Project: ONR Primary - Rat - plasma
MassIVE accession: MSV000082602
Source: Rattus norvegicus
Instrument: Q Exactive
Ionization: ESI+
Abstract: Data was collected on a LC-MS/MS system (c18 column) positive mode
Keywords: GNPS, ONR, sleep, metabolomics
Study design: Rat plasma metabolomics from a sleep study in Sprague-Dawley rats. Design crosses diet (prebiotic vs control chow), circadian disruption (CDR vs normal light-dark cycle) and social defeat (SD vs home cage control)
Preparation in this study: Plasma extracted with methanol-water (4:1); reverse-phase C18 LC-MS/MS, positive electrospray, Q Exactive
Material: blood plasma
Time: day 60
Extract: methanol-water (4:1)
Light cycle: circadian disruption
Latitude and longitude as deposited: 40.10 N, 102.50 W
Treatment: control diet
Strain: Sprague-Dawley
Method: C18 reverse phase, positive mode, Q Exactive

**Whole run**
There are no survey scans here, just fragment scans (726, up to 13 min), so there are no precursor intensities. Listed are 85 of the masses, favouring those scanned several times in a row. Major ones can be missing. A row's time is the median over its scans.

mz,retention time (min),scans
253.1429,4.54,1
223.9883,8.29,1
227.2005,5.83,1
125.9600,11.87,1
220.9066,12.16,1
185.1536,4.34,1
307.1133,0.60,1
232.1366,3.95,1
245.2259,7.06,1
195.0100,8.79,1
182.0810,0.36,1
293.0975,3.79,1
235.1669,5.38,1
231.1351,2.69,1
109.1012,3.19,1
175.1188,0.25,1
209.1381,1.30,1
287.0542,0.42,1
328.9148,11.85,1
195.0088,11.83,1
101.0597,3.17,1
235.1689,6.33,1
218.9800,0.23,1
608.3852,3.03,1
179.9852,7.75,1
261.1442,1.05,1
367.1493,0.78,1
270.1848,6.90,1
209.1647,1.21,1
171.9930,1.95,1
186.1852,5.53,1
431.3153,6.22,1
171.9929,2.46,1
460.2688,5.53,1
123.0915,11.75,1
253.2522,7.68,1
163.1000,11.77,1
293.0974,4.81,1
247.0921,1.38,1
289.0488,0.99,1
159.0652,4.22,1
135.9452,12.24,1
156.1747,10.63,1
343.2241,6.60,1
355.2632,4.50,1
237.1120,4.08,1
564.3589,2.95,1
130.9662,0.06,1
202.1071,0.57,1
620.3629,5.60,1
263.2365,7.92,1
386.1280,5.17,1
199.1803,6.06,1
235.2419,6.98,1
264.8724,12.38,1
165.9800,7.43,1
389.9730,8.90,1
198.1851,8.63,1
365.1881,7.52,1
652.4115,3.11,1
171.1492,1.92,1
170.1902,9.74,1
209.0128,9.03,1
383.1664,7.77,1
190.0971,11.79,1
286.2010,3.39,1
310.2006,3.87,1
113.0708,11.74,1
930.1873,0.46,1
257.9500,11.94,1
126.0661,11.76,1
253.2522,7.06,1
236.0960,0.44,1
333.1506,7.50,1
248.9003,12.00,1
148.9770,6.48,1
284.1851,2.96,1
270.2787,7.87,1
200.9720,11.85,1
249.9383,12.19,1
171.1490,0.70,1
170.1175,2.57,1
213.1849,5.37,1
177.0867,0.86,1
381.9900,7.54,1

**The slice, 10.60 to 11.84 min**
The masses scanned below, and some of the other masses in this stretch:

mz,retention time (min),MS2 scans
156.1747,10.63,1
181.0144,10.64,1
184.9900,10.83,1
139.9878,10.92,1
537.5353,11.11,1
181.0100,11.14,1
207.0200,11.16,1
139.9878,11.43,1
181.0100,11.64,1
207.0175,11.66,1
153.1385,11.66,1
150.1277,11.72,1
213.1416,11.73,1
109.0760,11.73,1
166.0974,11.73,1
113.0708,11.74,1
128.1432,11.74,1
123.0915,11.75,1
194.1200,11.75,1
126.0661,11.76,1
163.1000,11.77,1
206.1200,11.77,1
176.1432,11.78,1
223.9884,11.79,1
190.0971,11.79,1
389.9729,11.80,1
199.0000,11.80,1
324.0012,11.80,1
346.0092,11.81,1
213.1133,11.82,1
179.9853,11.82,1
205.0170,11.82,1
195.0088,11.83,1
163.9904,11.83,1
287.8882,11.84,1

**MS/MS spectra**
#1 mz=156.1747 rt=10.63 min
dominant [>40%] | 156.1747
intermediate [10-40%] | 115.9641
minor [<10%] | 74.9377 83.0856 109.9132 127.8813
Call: The ion is C10H22N+. This scan alone may not settle the call.

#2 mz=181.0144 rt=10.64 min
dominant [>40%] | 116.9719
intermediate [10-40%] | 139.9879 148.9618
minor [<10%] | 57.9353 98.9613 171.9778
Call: Reads as inorganic or metal-containing ion. Estimated probability 0.80.

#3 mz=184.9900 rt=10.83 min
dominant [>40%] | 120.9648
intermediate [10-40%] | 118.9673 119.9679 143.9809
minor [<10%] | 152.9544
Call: Reads as inorganic or metal-containing ion. Estimated probability 0.80.

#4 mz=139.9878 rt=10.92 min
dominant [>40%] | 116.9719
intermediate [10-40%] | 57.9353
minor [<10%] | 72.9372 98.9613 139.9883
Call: Reads as inorganic or metal-containing ion. Estimated probability 0.80.

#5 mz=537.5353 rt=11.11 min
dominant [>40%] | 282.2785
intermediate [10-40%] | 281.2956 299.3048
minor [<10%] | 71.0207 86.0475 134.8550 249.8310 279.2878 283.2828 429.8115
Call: Tentatively N-[2-(hexadecanoylamino)ethyl]hexadecanamide, CCCCCCCCCCCCCCCC(=O)NCCNC(=O)CCCCCCCCCCCCCCC or a related isomer (C34H68N2O2, [M+H]+). Estimated probability 0.67. Class: Fatty Acyls.
Annotated peaks:
  299.3048: C18H39N2O+
  282.2785: C18H36NO+
  281.2956: C18H37N2+

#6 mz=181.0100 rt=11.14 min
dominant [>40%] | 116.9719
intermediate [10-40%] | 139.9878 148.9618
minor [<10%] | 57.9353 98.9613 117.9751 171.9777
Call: Reads as inorganic or metal-containing ion. Estimated probability 0.80.

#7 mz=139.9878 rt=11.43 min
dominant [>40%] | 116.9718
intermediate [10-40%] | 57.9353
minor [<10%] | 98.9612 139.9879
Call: Reads as inorganic or metal-containing ion. Estimated probability 0.80.

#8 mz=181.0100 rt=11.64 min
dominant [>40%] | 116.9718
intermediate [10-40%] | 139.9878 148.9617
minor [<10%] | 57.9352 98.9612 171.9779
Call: Reads as inorganic or metal-containing ion. Estimated probability 0.80.

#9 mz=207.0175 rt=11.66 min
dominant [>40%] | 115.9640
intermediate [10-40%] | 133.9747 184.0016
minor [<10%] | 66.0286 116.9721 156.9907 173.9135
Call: Reads as inorganic or metal-containing ion. Estimated probability 0.80.

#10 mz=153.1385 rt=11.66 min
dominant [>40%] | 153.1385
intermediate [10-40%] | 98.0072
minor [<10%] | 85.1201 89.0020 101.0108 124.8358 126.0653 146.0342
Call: Ion formula probably C9H17N2+. This scan alone may not settle the call.

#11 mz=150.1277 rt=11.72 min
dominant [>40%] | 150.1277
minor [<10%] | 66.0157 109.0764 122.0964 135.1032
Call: The ion is C10H16N+. Estimated probability 0.94.
Annotated peaks:
  150.1277: precursor
  135.1032: C9H13N+•
  122.0964: C8H12N+ (C2H4 lost)

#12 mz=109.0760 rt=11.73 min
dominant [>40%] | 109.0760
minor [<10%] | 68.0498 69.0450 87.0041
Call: The ion is C6H9N2+. Estimated probability 1.00.
Annotated peaks:
  109.0760: precursor
  69.0450: C3H5N2+ (C3H4 lost)
  68.0498: C4H6N+ (C2H3N lost)

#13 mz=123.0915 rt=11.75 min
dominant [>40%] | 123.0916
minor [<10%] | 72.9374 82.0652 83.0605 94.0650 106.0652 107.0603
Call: The ion is C7H11N2+. Estimated probability 1.00.
Annotated peaks:
  123.0916: precursor
  107.0603: C6H7N2+ (CH4 lost)
  106.0652: C7H8N+ (NH3 lost)
  94.0650: C6H8N+ (CH3N lost)
  83.0605: C4H7N2+ (C3H4 lost)
  82.0652: C5H8N+ (C2H3N lost)

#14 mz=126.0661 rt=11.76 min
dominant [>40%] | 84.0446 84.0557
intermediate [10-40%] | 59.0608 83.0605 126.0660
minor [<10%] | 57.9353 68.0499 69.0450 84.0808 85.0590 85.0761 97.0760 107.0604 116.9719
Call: Ion C5H8N3O+, likely [M+H]+ of C5H7N3O; structure open. Estimated probability 0.93.
Annotated peaks:
  126.0660: precursor
  84.0557: C3H6N3+ (C2H2O lost)
  84.0446: C4H6NO+ (CH2N2 lost)
  83.0605: C4H7N2+ (HNCO lost)
  69.0450: C3H5N2+ (C2H3NO lost)
  68.0499: C4H6N+ (CH2N2O lost)
  59.0608: C2H7N2+ (C3HNO lost)
Chance of each structure for C5H7N3O [M+H]+:
  2-amino-4-hydroxy-6-methylpyrimidine, Cc1cc(O)nc(N)n1 (0.42)
  something else (0.58)

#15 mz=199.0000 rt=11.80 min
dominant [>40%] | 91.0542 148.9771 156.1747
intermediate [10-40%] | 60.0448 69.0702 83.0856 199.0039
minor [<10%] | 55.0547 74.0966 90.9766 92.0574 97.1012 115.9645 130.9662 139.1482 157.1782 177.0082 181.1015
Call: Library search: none. No formula scored well.

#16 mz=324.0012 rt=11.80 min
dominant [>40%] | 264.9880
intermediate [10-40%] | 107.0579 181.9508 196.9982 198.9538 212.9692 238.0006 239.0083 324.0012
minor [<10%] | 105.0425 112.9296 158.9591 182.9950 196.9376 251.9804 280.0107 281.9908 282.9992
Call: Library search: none. Formula candidates: C10H11ClF3KNO3+, score 0.11. Losses from the precursor: C3H2O3 to 238.0006.

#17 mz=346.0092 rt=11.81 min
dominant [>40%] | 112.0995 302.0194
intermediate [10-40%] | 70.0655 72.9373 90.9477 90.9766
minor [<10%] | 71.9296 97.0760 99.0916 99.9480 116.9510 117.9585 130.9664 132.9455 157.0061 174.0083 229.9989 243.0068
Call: Likely iron adduct ion: FeC10H14N2O8+. Estimated probability 0.56.

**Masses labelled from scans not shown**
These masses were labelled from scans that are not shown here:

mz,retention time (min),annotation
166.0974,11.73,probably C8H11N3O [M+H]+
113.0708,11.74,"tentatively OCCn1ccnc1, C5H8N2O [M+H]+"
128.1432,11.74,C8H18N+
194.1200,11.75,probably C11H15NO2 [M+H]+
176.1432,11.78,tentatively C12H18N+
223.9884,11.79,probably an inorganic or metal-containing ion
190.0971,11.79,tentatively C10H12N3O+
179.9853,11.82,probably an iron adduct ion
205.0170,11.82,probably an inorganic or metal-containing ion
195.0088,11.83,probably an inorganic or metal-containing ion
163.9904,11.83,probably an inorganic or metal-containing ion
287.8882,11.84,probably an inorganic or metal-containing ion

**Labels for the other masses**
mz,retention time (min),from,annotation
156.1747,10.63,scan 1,probably C10H22N+
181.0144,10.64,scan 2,probably an inorganic or metal-containing ion
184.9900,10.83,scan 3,probably an inorganic or metal-containing ion
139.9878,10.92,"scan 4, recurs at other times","probably an inorganic or metal-containing ion (perhaps background, or a peak's tail)"
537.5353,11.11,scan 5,"tentatively N-[2-(hexadecanoylamino)ethyl]hexadecanamide or an isomer, C34H68N2O2 [M+H]+, usually a lab contaminant"
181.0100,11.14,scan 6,probably an inorganic or metal-containing ion
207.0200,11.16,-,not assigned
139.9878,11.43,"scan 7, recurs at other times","probably an inorganic or metal-containing ion (perhaps background, or a peak's tail)"
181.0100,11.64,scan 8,probably an inorganic or metal-containing ion
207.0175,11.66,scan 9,probably an inorganic or metal-containing ion
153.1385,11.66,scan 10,tentatively C9H17N2+
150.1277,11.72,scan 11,C10H16N+
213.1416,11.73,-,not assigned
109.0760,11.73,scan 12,C6H9N2+
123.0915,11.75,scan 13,C7H11N2+
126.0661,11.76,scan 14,probably C5H7N3O [M+H]+
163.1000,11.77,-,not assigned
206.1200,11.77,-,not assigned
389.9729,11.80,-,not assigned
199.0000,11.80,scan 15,not assigned
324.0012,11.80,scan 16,not assigned
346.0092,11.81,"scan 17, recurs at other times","probably an iron adduct ion (perhaps background, or a peak's tail)"
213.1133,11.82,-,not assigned